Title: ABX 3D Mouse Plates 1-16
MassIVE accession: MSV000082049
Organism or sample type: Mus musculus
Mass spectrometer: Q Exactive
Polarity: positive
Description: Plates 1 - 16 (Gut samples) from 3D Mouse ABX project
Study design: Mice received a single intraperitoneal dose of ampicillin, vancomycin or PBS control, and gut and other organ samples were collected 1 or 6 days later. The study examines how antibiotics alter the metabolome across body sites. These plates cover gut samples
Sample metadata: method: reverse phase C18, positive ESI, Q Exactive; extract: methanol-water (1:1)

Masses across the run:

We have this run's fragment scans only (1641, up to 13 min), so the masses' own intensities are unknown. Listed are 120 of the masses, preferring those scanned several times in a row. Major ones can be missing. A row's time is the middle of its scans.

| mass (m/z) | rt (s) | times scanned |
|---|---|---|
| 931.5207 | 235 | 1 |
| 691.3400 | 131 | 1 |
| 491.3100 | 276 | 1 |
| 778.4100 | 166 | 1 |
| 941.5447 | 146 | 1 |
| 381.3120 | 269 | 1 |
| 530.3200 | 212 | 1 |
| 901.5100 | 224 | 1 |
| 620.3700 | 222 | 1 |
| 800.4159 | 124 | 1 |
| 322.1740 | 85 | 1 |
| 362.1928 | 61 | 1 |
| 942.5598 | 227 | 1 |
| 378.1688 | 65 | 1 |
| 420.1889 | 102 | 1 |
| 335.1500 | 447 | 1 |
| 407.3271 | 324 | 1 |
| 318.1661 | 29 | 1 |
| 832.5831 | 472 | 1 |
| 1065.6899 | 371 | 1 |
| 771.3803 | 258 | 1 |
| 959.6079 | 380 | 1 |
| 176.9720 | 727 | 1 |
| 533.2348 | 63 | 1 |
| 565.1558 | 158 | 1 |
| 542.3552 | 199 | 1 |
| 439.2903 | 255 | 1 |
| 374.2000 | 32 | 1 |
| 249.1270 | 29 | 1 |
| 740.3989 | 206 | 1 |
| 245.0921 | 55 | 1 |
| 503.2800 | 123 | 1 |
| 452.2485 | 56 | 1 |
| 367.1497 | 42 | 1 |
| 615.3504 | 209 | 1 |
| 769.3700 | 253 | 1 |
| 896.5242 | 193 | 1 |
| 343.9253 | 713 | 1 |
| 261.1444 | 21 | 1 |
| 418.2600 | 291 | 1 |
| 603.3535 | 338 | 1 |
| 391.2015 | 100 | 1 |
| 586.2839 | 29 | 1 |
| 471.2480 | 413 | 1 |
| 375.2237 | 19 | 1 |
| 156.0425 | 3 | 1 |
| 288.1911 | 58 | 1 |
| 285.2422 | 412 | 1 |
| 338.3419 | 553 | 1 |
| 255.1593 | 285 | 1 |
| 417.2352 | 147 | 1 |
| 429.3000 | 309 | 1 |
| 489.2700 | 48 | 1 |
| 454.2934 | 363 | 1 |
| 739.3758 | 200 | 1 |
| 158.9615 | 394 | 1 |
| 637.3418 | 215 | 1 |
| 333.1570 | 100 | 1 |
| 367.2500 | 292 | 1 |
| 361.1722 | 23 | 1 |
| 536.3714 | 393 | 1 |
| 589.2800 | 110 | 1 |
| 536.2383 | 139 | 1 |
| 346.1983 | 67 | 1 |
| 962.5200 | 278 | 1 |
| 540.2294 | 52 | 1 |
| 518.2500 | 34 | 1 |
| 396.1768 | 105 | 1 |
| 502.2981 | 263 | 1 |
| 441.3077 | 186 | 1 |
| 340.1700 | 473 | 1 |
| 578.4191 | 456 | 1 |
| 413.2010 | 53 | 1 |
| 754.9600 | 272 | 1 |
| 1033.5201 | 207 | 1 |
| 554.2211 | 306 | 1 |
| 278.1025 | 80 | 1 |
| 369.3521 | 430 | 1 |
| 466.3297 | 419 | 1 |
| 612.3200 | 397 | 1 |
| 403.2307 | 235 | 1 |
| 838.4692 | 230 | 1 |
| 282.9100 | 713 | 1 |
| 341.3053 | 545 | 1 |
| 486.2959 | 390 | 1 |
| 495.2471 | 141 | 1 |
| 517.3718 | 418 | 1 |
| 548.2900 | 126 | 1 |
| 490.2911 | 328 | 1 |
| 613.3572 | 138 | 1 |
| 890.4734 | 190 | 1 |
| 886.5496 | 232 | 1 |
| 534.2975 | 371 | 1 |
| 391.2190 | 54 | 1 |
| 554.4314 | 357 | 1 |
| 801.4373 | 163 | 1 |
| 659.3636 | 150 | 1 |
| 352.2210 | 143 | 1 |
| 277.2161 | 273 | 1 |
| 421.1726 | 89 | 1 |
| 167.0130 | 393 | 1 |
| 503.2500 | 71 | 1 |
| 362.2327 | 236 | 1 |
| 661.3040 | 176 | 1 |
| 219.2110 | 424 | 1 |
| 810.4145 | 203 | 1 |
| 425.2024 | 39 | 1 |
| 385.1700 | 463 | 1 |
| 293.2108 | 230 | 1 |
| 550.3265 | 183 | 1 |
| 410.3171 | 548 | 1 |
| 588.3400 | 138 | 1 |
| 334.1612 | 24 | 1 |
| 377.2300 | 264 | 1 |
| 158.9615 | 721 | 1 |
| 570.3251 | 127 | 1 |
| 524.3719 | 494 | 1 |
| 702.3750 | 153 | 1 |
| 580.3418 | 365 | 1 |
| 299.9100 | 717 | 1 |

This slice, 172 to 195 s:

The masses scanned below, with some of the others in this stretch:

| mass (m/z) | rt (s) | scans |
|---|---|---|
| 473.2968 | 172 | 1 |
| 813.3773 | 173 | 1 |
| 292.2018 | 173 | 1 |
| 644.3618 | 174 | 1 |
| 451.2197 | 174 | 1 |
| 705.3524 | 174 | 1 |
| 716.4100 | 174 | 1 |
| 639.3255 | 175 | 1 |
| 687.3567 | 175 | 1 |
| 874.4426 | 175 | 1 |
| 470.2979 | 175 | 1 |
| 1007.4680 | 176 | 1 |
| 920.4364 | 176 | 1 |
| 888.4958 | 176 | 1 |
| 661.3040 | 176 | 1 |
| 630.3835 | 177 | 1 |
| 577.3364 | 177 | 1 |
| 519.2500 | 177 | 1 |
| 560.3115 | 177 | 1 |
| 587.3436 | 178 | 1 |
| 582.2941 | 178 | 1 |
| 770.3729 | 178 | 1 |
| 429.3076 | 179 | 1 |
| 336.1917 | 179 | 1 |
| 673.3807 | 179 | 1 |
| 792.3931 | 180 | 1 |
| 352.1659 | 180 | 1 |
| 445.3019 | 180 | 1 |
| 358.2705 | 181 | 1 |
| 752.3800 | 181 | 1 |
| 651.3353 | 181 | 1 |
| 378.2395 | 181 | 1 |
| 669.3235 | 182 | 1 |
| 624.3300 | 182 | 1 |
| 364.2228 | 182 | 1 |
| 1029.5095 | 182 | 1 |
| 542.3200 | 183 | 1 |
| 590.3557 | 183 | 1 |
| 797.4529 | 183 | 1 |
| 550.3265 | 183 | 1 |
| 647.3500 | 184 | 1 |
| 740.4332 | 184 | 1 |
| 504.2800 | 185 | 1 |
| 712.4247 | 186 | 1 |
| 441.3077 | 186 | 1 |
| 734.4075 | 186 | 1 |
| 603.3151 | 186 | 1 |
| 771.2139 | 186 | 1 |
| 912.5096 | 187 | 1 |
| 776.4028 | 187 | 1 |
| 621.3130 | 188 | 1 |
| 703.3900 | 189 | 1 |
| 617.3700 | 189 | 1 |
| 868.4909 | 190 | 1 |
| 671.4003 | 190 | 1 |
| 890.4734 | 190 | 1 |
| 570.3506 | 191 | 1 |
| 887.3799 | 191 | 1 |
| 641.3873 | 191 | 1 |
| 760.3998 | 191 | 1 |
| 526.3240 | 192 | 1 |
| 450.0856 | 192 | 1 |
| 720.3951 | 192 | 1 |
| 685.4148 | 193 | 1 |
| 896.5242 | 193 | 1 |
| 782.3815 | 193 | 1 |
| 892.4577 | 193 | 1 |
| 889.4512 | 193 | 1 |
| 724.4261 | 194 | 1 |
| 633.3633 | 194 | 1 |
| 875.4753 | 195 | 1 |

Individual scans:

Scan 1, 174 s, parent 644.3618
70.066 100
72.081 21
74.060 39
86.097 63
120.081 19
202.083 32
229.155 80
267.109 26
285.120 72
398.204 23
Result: Likely formula C28H49N7O10 ([M+H]+, ion C28H50N7O10+). Confidence 0.97.
Annotated peaks: 70.066 = C4H8N+; 72.081 = C4H10N+; 74.060 = C3H8NO+; 86.097 = C5H12N+; 120.081 = C8H10N+; 202.083 = C7H12N3O4+; 229.155 = C11H21N2O3+; 267.109 = C11H15N4O4+; 285.120 = C11H17N4O5+

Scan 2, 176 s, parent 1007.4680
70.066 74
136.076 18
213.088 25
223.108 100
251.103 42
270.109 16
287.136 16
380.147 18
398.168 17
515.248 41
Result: Ion formula probably C44H67N10O17+. Confidence 0.69. Class: Polypeptides.
Annotated peaks: 70.066 = C4H8N+; 136.076 = C8H10NO+; 213.088 = C9H13N2O4+; 223.108 = C11H15N2O3+; 251.103 = C12H15N2O4+; 270.109 = C11H16N3O5+

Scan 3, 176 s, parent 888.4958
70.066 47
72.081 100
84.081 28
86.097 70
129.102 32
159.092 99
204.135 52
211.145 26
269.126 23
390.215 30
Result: Ion formula probably C41H66N11O11+. Confidence 0.65.
Annotated peaks: 70.066 = C4H8N+; 72.081 = C4H10N+; 84.081 = C5H10N+; 86.097 = C5H12N+; 129.102 = C6H13N2O+; 159.092 = C10H11N2+; 204.135 = C8H18N3O3+; 211.145 = C11H19N2O2+

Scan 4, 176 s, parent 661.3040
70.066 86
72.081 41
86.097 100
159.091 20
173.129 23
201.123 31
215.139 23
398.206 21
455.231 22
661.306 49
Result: Likely formula C30H46N4O11 ([M+Na]+, ion C30H46N4NaO11+). A better scan would help confirm this. Confidence 0.82.
Possible structures for C30H46N4O11 [M+Na]+ (probability): CC(C)CC(NC(=O)C(NCC(=O)C(O)C(O)C(O)CO)C(C)O)C(=O)NC(Cc1ccccc1)C(=O)N1CCCC1C(=O)O (in silico): 8%; CC(C)CC(NC(=O)C1CCCN1C(=O)C(NCC(=O)C(O)C(O)C(O)CO)C(C)O)C(=O)NC(Cc1ccccc1)C(=O)O (in silico): 6%; other: 86%
Annotated peaks: 70.066 = C4H8N+; 72.081 = C4H10N+; 86.097 = C5H12N+; 159.091 = C10H11N2+; 173.129 = C8H17N2O2+; 201.123 = C9H17N2O3+; 215.139 = C10H19N2O3+; 398.206 = C20H29N3NaO4+; 661.306 = C30H46N4NaO11+ (precursor)

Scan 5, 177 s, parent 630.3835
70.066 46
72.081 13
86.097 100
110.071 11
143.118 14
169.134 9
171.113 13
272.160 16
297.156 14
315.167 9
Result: Ion formula probably C28H52N7O9+. A better scan would help confirm this. Confidence 0.74.
Annotated peaks: 70.066 = C4H8N+; 72.081 = C4H10N+; 86.097 = C5H12N+; 110.071 = C5H8N3+; 143.118 = C7H15N2O+; 169.134 = C9H17N2O+; 171.113 = C8H15N2O2+; 272.160 = C12H22N3O4+

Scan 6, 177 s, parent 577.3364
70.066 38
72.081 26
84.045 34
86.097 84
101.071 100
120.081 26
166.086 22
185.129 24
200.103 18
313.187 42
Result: Likely formula C28H44N6O7 ([M+H]+, ion C28H45N6O7+). Confidence 0.98.
Possible structures for C28H44N6O7 [M+H]+ (probability): CCC(C)C(N)C(=O)NC(C)C(=O)NC(CCC(N)=O)C(=O)NC(C(=O)NC(Cc1ccccc1)C(=O)O)C(C)C (in silico): 20%; other: 80%
Annotated peaks: 70.066 = C4H8N+; 72.081 = C4H10N+; 84.045 = C4H6NO+; 86.097 = C5H12N+; 101.071 = C4H9N2O+; 120.081 = C8H10N+; 166.086 = C9H12NO2+; 185.129 = C9H17N2O2+; 200.103 = C8H14N3O3+; 313.187 = C14H25N4O4+

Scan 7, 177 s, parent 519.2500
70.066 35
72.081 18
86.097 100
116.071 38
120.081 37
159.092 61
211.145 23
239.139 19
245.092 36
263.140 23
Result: Small ions: 159.092 C10H11N2+, 120.081 C8H10N+, 116.071 C5H10NO2+, 86.097 C5H12N+, 72.081 C4H10N+, 70.066 C4H8N+. Possible markers: 159.092 (tryptophan immonium), 120.081 (phenylalanine immonium), 86.097 (leucine or isoleucine immonium).

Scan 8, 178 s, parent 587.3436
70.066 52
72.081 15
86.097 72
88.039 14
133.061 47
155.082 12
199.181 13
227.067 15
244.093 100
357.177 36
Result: Small ions: 155.082 C7H11N2O2+, 88.039 C3H6NO2+, 86.097 C5H12N+, 72.081 C4H10N+, 70.066 C4H8N+. Possible markers: 86.097 (leucine or isoleucine immonium), 70.066 (proline immonium). Formula candidates: C31H47N4O7+, score 0.17.

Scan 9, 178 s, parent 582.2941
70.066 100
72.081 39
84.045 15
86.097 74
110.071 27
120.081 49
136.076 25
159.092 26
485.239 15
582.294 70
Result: Likely formula C25H45N5O7S ([M+Na]+, ion C25H45N5NaO7S+). This ion alone may not settle the call. Confidence 0.92.
Annotated peaks: 70.066 = C4H8N+; 72.081 = C4H10N+; 84.045 = C4H6NO+; 86.097 = C5H12N+; 110.071 = C5H8N3+; 120.081 = C8H10N+; 136.076 = C8H10NO+; 159.092 = C10H11N2+; 582.294 = C25H45N5NaO7S+ (precursor)

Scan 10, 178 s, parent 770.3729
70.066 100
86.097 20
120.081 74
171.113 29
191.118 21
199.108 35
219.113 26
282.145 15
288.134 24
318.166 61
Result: Ion formula probably C37H52N7O11+. Confidence 0.89.
Annotated peaks: 70.066 = C4H8N+; 86.097 = C5H12N+; 120.081 = C8H10N+; 171.113 = C8H15N2O2+; 191.118 = C11H15N2O+; 199.108 = C9H15N2O3+; 219.113 = C12H15N2O2+; 282.145 = C13H20N3O4+; 288.134 = C15H18N3O3+; 318.166 = C13H24N3O6+

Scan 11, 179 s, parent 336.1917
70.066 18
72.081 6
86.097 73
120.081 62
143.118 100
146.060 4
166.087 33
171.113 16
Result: Likely formula C17H25N3O4 ([M+H]+, ion C17H26N3O4+). Confidence 0.98.
Possible structures for C17H25N3O4 [M+H]+ (probability): Gly-Ile-Phe, CCC(C)C(NC(=O)CN)C(=O)NC(Cc1ccccc1)C(=O)O: 22%; Gly-Leu-Phe, CC(C)CC(NC(=O)CN)C(=O)NC(Cc1ccccc1)C(=O)O: 19%; other: 59%
Annotated peaks: 70.066 = C4H8N+; 72.081 = C4H10N+; 86.097 = C5H12N+; 120.081 = C8H10N+; 143.118 = C7H15N2O+; 146.060 = C9H8NO+; 166.087 = C9H12NO2+; 171.113 = C8H15N2O2+

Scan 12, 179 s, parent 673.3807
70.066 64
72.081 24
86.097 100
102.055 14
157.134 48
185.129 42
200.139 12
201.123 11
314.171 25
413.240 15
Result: Ion formula probably C35H53N4O9+. Confidence 0.52.
Annotated peaks: 70.066 = C4H8N+; 72.081 = C4H10N+; 86.097 = C5H12N+; 102.055 = C4H8NO2+; 157.134 = C8H17N2O+; 185.129 = C9H17N2O2+; 200.139 = C9H18N3O2+; 201.123 = C9H17N2O3+; 314.171 = C14H24N3O5+; 413.240 = C19H33N4O6+

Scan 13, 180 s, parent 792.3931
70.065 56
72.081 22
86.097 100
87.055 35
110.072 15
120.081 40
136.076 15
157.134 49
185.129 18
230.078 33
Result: Small ions: 157.134 C8H17N2O+, 136.076 C8H10NO+, 120.081 C8H10N+, 110.072 C5H8N3+, 87.055 C3H7N2O+, 86.097 C5H12N+, 72.081 C4H10N+, 70.065 C4H8N+. Possible markers: 120.081 (phenylalanine immonium), 110.072 (histidine immonium), 86.097 (leucine or isoleucine immonium).

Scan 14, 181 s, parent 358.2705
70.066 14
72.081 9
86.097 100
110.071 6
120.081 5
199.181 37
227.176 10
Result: Likely formula C18H35N3O4 ([M+H]+, ion C18H36N3O4+). Confidence 0.97.
Possible structures for C18H35N3O4 [M+H]+ (probability): Leu-leu-leu, CC(C)CC(N)C(=O)NC(CC(C)C)C(=O)NC(CC(C)C)C(=O)O: 15%; Ile-Ile-Ile, CCC(C)C(N)C(=O)NC(C(=O)NC(C(=O)O)C(C)CC)C(C)CC: 4%; other: 81%
Annotated peaks: 70.066 = C4H8N+; 72.081 = C4H10N+; 86.097 = C5H12N+; 110.071 = C5H8N3+; 120.081 = C8H10N+; 199.181 = C11H23N2O+; 227.176 = C12H23N2O2+

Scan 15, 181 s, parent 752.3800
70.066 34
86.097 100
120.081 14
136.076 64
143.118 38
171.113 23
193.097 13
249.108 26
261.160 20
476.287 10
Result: Ion formula probably C32H55N7NaO12+. This ion alone may not settle the call. Confidence 0.60.
Annotated peaks: 70.066 = C4H8N+; 86.097 = C5H12N+; 120.081 = C8H10N+; 136.076 = C8H10NO+; 143.118 = C7H15N2O+; 171.113 = C8H15N2O2+; 193.097 = C10H13N2O2+; 261.160 = C15H21N2O2+

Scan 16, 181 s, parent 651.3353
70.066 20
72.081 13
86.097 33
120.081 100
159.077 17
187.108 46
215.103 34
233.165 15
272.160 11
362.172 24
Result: Ion formula probably C30H47N6O10+. This ion alone may not settle the call. Confidence 0.64.
Annotated peaks: 70.066 = C4H8N+; 72.081 = C4H10N+; 86.097 = C5H12N+; 120.081 = C8H10N+; 159.077 = C6H11N2O3+; 187.108 = C8H15N2O3+; 215.103 = C9H15N2O4+; 233.165 = C14H21N2O+; 272.160 = C12H22N3O4+; 362.172 = C18H24N3O5+

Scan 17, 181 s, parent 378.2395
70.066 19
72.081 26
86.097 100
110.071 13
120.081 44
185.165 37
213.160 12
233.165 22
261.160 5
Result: Likely formula C20H31N3O4 ([M+H]+, ion C20H32N3O4+). Confidence 0.97.
Possible structures for C20H31N3O4 [M+H]+ (probability): Val-Leu-Phe, CC(C)CC(NC(=O)C(N)C(C)C)C(=O)NC(Cc1ccccc1)C(=O)O: 19%; Val-Ile-Phe, CCC(C)C(NC(=O)C(N)C(C)C)C(=O)NC(Cc1ccccc1)C(=O)O: 8%; other: 73%
Annotated peaks: 70.066 = C4H8N+; 72.081 = C4H10N+; 86.097 = C5H12N+; 110.071 = C5H8N3+; 120.081 = C8H10N+; 185.165 = C10H21N2O+; 213.160 = C11H21N2O2+; 233.165 = C14H21N2O+; 261.160 = C15H21N2O2+

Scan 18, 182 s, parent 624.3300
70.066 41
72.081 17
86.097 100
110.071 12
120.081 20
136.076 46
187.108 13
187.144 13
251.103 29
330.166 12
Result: Small ions: 136.076 C8H10NO+, 120.081 C8H10N+, 110.071 C5H8N3+, 86.097 C5H12N+, 72.081 C4H10N+, 70.066 C4H8N+. Possible markers: 136.076 (tyrosine immonium), 120.081 (phenylalanine immonium), 86.097 (leucine or isoleucine immonium).

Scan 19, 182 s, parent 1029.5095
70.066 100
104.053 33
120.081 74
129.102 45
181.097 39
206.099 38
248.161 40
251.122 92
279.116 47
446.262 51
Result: Ion formula probably C48H73N10O13S+. Confidence 0.72.
Possible structures for C48H72N10O13S [M+H]+ (probability): CSCCC(N)C(=O)NC(Cc1ccccc1)C(=O)NC(C)C(=O)NC(CO)C(=O)NC(Cc1ccccc1)C(=O)N1CCCC1C(=O)NC(C(=O)NC(C(=O)NC(CCCCN)C(=O)O)C(C)O)C(C)O (in silico): 12%; other: 88%
Annotated peaks: 70.066 = C4H8N+; 104.053 = C4H10NS+; 120.081 = C8H10N+; 129.102 = C6H13N2O+; 181.097 = C9H13N2O2+; 248.161 = C10H22N3O4+

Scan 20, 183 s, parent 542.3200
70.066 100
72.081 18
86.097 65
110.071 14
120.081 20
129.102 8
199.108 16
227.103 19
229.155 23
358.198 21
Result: Likely formula C25H43N5O8 ([M+H]+, ion C25H44N5O8+). Confidence 0.73.
Annotated peaks: 70.066 = C4H8N+; 72.081 = C4H10N+; 86.097 = C5H12N+; 110.071 = C5H8N3+; 120.081 = C8H10N+; 129.102 = C6H13N2O+; 199.108 = C9H15N2O3+; 227.103 = C10H15N2O4+; 229.155 = C11H21N2O3+; 358.198 = C16H28N3O6+

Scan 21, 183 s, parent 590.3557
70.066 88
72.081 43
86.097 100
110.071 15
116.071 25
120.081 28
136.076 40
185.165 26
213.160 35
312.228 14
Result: Tentatively CC(C)CC(N)C(=O)NC(C(=O)NC(C(=O)NC(Cc1ccc(O)cc1)C(=O)N1CCCC1C(=O)O)C(C)C)C(C)C or a related isomer (C30H47N5O7, [M+H]+). Confidence 0.51.
Possible structures for C30H47N5O7 [M+H]+ (probability): CC(C)CC(N)C(=O)NC(C(=O)NC(C(=O)NC(Cc1ccc(O)cc1)C(=O)N1CCCC1C(=O)O)C(C)C)C(C)C: 40%; CC(C)CC(NC(=O)C(N)C(C)C)C(=O)NC(C(=O)NC(Cc1ccc(O)cc1)C(=O)N1CCCC1C(=O)O)C(C)C (in silico): 3%; other: 57%
Annotated peaks: 70.066 = C4H8N+; 72.081 = C4H10N+; 86.097 = C5H12N+; 110.071 = C5H8N3+; 116.071 = C5H10NO2+; 120.081 = C8H10N+; 136.076 = C8H10NO+; 185.165 = C10H21N2O+; 213.160 = C11H21N2O2+; 312.228 = C16H30N3O3+

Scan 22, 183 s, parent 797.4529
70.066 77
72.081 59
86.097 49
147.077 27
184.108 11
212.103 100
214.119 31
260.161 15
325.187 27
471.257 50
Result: Likely formula C35H60N10O11 ([M+H]+, ion C35H61N10O11+). Confidence 0.77. Class: Polypeptides.
Annotated peaks: 70.066 = C4H8N+; 72.081 = C4H10N+; 86.097 = C5H12N+; 147.077 = C5H11N2O3+; 184.108 = C8H14N3O2+; 212.103 = C9H14N3O3+; 214.119 = C9H16N3O3+; 260.161 = C11H22N3O4+

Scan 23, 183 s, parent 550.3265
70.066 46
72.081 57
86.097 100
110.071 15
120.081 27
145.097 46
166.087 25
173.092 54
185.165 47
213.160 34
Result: Likely formula C27H43N5O7 ([M+H]+, ion C27H44N5O7+). Confidence 0.74.
Annotated peaks: 70.066 = C4H8N+; 72.081 = C4H10N+; 86.097 = C5H12N+; 110.071 = C5H8N3+; 120.081 = C8H10N+; 145.097 = C6H13N2O2+; 166.087 = C9H12NO2+; 173.092 = C7H13N2O3+; 185.165 = C10H21N2O+; 213.160 = C11H21N2O2+

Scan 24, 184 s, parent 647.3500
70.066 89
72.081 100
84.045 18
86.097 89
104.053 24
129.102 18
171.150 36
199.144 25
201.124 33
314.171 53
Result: Small ions: 171.150 C9H19N2O+, 129.102 C6H13N2O+, 86.097 C5H12N+, 84.045 C4H6NO+, 72.081 C4H10N+, 70.066 C4H8N+. Possible markers: 86.097 (leucine or isoleucine immonium), 84.045 (glutamate or glutamine fragment), 70.066 (proline immonium). Formula candidates: C29H51N4O12+, score 0.10.

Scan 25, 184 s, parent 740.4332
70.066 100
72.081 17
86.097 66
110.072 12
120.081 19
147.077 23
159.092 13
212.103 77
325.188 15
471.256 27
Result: Small ions: 159.092 C10H11N2+, 147.077 C5H11N2O3+, 120.081 C8H10N+, 110.072 C5H8N3+, 86.097 C5H12N+, 72.081 C4H10N+, 70.066 C4H8N+. Possible markers: 120.081 (phenylalanine immonium), 86.097 (leucine or isoleucine immonium), 70.066 (proline immonium).

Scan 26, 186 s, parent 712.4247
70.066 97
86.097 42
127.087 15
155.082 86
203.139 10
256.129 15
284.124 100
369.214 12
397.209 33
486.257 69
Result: Likely formula C33H57N7O10 ([M+H]+, ion C33H58N7O10+). Confidence 0.86.
Annotated peaks: 70.066 = C4H8N+; 86.097 = C5H12N+; 127.087 = C6H11N2O+; 155.082 = C7H11N2O2+; 203.139 = C9H19N2O3+; 256.129 = C11H18N3O4+; 284.124 = C12H18N3O5+; 486.257 = C21H36N5O8+

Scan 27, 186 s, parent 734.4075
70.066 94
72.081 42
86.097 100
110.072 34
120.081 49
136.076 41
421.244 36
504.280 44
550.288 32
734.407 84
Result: Elutes with scan 26, and together they fit one molecule, C33H57N7O10, as [M+H]+ there and [M+Na]+ here. So this ion is probably C33H57N7NaO10+.
Annotated peaks: 70.066 = C4H8N+; 72.081 = C4H10N+; 86.097 = C5H12N+; 110.072 = C5H8N3+; 120.081 = C8H10N+; 136.076 = C8H10NO+; 734.407 = C33H57N7NaO10+ (precursor)

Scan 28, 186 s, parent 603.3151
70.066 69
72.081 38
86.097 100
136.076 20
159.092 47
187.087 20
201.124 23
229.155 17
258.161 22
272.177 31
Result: Likely formula C29H42N6O8 ([M+H]+, ion C29H43N6O8+). Confidence 0.90.
Annotated peaks: 70.066 = C4H8N+; 72.081 = C4H10N+; 86.097 = C5H12N+; 136.076 = C8H10NO+; 159.092 = C10H11N2+; 187.087 = C11H11N2O+; 201.124 = C9H17N2O3+; 229.155 = C11H21N2O3+; 258.161 = C15H20N3O+; 272.177 = C16H22N3O+

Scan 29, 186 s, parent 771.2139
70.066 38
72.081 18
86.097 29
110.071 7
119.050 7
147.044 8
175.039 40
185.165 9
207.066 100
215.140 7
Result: Small ions: 110.071 C5H8N3+, 86.097 C5H12N+, 72.081 C4H10N+, 70.066 C4H8N+. Possible markers: 86.097 (leucine or isoleucine immonium), 70.066 (proline immonium).

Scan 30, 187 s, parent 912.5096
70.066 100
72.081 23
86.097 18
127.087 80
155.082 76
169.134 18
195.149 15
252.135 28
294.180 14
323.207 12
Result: Small ions: 169.134 C9H17N2O+, 155.082 C7H11N2O2+, 127.087 C6H11N2O+, 86.097 C5H12N+, 72.081 C4H10N+, 70.066 C4H8N+. Possible markers: 86.097 (leucine or isoleucine immonium), 70.066 (proline immonium).

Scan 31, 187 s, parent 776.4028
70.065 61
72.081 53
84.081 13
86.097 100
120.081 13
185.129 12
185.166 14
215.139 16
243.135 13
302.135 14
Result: Small ions: 120.081 C8H10N+, 86.097 C5H12N+, 84.081 C5H10N+, 72.081 C4H10N+, 70.065 C4H8N+. Possible markers: 86.097 (leucine or isoleucine immonium), 70.065 (proline immonium).

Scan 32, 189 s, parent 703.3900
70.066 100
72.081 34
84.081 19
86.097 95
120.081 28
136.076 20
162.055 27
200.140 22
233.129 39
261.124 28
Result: Small ions: 136.076 C8H10NO+, 120.081 C8H10N+, 86.097 C5H12N+, 84.081 C5H10N+, 72.081 C4H10N+, 70.066 C4H8N+. Possible markers: 136.076 (tyrosine immonium), 120.081 (phenylalanine immonium), 86.097 (leucine or isoleucine immonium).

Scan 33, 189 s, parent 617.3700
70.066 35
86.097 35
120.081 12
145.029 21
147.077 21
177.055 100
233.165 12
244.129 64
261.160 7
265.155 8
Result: Small ions: 147.077 C5H11N2O3+, 120.081 C8H10N+, 86.097 C5H12N+, 70.066 C4H8N+. Possible markers: 86.097 (leucine or isoleucine immonium), 70.066 (proline immonium). Formula candidates: C36H49N4O5+, score 0.14.

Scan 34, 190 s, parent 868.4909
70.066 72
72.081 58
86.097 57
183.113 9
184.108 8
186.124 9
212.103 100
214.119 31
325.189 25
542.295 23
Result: Small ions: 86.097 C5H12N+, 72.081 C4H10N+, 70.066 C4H8N+. Possible markers: 86.097 (leucine or isoleucine immonium), 70.066 (proline immonium).

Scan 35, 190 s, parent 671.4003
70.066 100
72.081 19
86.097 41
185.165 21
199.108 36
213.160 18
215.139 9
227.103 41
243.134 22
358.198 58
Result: Likely formula C31H54N6O10 ([M+H]+, ion C31H55N6O10+). Confidence 0.82.
Annotated peaks: 70.066 = C4H8N+; 72.081 = C4H10N+; 86.097 = C5H12N+; 185.165 = C10H21N2O+; 199.108 = C9H15N2O3+; 213.160 = C11H21N2O2+; 215.139 = C10H19N2O3+; 227.103 = C10H15N2O4+; 243.134 = C11H19N2O4+; 358.198 = C16H28N3O6+

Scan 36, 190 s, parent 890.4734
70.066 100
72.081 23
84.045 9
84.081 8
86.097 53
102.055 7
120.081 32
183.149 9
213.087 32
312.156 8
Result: Small ions: 120.081 C8H10N+, 102.055 C4H8NO2+, 86.097 C5H12N+, 84.081 C5H10N+, 84.045 C4H6NO+, 72.081 C4H10N+, 70.066 C4H8N+. Possible markers: 120.081 (phenylalanine immonium), 86.097 (leucine or isoleucine immonium), 70.066 (proline immonium).

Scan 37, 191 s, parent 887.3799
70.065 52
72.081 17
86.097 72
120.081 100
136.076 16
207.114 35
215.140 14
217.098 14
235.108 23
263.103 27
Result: Likely formula C40H54N8O15 ([M+H]+, ion C40H55N8O15+). A better scan would help confirm this. Confidence 0.81.
Annotated peaks: 70.065 = C4H8N+; 72.081 = C4H10N+; 86.097 = C5H12N+; 120.081 = C8H10N+; 136.076 = C8H10NO+; 207.114 = C11H15N2O2+; 215.140 = C10H19N2O3+; 217.098 = C12H13N2O2+; 235.108 = C12H15N2O3+; 263.103 = C13H15N2O4+

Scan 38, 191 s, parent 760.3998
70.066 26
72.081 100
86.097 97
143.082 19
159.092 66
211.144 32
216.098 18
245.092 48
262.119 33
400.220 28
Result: Likely formula C35H53N9O10 ([M+H]+, ion C35H54N9O10+). Confidence 0.77.
Annotated peaks: 70.066 = C4H8N+; 72.081 = C4H10N+; 86.097 = C5H12N+; 143.082 = C6H11N2O2+; 159.092 = C10H11N2+; 211.144 = C11H19N2O2+; 216.098 = C8H14N3O4+; 245.092 = C13H13N2O3+; 262.119 = C13H16N3O3+

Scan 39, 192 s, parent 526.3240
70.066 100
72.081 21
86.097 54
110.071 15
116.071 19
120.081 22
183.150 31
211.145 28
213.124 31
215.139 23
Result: Likely formula C25H43N5O7 ([M+H]+, ion C25H44N5O7+). A better scan would help confirm this. Confidence 0.92.
Possible structures for C25H43N5O7 [M+H]+ (probability): CC(C)CC(N)C(=O)N1CCCC1C(=O)N1CCCC1C(=O)NC(C(=O)NC(C(=O)O)C(C)O)C(C)C (in silico): 10%; CCC(C)C(N)C(=O)N1CCCC1C(=O)N1CCCC1C(=O)NC(C(=O)NC(C(=O)O)C(C)O)C(C)C (in silico): 3%; other: 87%
Annotated peaks: 70.066 = C4H8N+; 72.081 = C4H10N+; 86.097 = C5H12N+; 110.071 = C5H8N3+; 116.071 = C5H10NO2+; 120.081 = C8H10N+; 183.150 = C10H19N2O+; 211.145 = C11H19N2O2+; 213.124 = C10H17N2O3+; 215.139 = C10H19N2O3+

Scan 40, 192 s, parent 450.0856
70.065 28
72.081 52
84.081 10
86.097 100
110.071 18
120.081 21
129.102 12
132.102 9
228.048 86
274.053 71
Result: Mass differences fit C6H8O6 to 274.053. Small ions: 132.102 C6H14NO2+, 129.102 C6H13N2O+, 120.081 C8H10N+, 110.071 C5H8N3+, 86.097 C5H12N+, 84.081 C5H10N+, 72.081 C4H10N+, 70.065 C4H8N+. Possible markers: 120.081 (phenylalanine immonium), 110.071 (histidine immonium), 86.097 (leucine or isoleucine immonium).

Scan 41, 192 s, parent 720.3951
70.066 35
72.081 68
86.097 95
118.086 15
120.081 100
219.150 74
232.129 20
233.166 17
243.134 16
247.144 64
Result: Ion formula probably C34H54N7O10+. Confidence 0.87.
Annotated peaks: 70.066 = C4H8N+; 72.081 = C4H10N+; 86.097 = C5H12N+; 118.086 = C5H12NO2+; 120.081 = C8H10N+; 219.150 = C13H19N2O+; 232.129 = C9H18N3O4+; 233.166 = C14H21N2O+; 243.134 = C11H19N2O4+; 247.144 = C14H19N2O2+

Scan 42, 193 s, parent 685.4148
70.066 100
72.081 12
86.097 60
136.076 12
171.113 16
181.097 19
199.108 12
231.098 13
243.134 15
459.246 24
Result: Small ions: 171.113 C8H15N2O2+, 136.076 C8H10NO+, 86.097 C5H12N+, 72.081 C4H10N+, 70.066 C4H8N+. Possible markers: 86.097 (leucine or isoleucine immonium), 70.066 (proline immonium).

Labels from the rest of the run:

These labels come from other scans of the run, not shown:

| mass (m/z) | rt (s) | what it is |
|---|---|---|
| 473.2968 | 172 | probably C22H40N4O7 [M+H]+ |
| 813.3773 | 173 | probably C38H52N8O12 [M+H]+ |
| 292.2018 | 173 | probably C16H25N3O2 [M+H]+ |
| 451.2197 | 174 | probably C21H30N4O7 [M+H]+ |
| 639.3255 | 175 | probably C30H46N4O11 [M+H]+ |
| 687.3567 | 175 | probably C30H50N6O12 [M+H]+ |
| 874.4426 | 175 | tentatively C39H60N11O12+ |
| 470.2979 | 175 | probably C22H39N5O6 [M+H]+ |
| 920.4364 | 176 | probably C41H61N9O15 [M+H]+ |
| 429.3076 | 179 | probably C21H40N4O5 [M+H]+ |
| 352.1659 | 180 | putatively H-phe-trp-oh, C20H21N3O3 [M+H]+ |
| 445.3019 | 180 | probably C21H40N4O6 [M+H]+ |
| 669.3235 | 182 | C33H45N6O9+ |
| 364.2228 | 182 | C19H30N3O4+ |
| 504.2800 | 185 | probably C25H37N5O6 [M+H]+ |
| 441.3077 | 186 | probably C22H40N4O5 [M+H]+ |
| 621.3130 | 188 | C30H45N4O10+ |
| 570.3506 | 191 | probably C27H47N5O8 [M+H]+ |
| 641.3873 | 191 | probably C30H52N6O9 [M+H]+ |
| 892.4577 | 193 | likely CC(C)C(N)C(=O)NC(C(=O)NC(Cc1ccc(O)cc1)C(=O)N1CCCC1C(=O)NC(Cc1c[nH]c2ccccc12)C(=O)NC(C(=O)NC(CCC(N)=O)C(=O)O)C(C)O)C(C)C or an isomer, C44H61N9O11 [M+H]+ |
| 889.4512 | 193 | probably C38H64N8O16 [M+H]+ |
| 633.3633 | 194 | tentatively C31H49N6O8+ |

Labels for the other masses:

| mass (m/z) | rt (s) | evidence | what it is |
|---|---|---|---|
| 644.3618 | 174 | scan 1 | probably C28H49N7O10 [M+H]+ |
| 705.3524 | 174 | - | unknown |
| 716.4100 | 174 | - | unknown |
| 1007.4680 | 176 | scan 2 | tentatively C44H67N10O17+ |
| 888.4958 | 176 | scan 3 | tentatively C41H66N11O11+ |
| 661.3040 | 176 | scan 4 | probably C30H46N4O11 [M+Na]+ |
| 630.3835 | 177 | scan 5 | tentatively C28H52N7O9+ |
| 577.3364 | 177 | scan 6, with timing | probably C28H44N6O7 [M+H]+, though it may just be [M+NH4]+ of the molecule that gives 582.2941 (C25H45N5O7S) |
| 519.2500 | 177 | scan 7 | unknown |
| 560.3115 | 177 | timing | probably [M+H]+ of the molecule that gives 582.2941 (C25H45N5O7S) |
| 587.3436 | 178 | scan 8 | unknown |
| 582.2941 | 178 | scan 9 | probably C25H45N5O7S [M+Na]+ |
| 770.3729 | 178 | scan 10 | tentatively C37H52N7O11+ |
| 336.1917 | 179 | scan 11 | probably C17H25N3O4 [M+H]+ |
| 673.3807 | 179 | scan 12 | tentatively C35H53N4O9+ |
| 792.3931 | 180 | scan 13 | unknown |
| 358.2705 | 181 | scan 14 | probably C18H35N3O4 [M+H]+ |
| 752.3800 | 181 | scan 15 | tentatively C32H55N7NaO12+ |
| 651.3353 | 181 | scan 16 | tentatively C30H47N6O10+ |
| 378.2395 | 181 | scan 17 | probably C20H31N3O4 [M+H]+ |
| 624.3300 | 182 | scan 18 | unknown |
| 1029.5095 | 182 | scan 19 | tentatively C48H73N10O13S+ |
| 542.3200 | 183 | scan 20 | probably C25H43N5O8 [M+H]+ |
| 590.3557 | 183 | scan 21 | tentatively CC(C)CC(N)C(=O)NC(C(=O)NC(C(=O)NC(Cc1ccc(O)cc1)C(=O)N1CCCC1C(=O)O)C(C)C)C(C)C or an isomer, C30H47N5O7 [M+H]+ |
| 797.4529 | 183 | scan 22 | probably C35H60N10O11 [M+H]+ |
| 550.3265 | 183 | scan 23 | probably C27H43N5O7 [M+H]+ |
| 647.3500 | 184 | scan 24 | unknown |
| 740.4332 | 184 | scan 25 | unknown |
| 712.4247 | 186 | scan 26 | probably C33H57N7O10 [M+H]+ |
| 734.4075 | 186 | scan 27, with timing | probably [M+Na]+ of the molecule that gives 712.4247 (C33H57N7O10) |
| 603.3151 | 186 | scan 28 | probably C29H42N6O8 [M+H]+ |
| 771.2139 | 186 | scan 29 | unknown |
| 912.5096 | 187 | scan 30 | unknown |
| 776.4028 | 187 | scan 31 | unknown |
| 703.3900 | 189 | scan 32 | unknown |
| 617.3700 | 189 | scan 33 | unknown |
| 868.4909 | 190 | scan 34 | unknown |
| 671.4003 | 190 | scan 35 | probably C31H54N6O10 [M+H]+ |
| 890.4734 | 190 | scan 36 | unknown |
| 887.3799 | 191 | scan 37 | probably C40H54N8O15 [M+H]+ |
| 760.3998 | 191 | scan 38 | probably C35H53N9O10 [M+H]+ |
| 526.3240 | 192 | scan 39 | probably C25H43N5O7 [M+H]+ |
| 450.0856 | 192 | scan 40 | unknown |
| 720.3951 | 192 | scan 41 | tentatively C34H54N7O10+ |
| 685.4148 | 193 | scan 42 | unknown |
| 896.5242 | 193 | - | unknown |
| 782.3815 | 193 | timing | probably [M+Na]+ of the molecule that gives 760.3998 (C35H53N9O10) |
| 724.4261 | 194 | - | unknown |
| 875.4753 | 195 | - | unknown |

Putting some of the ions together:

- At 178 s, 2 masses probably come from one molecule, C25H45N5O7S: 582.2941 [M+Na]+ and 560.3115 [M+H]+.
- At 186 s, 2 masses probably come from one molecule, C33H57N7O10: 712.4247 [M+H]+ and 734.4075 [M+Na]+.
- At 191 s, 2 masses probably come from one molecule, C35H53N9O10: 760.3998 [M+H]+ and 782.3815 [M+Na]+.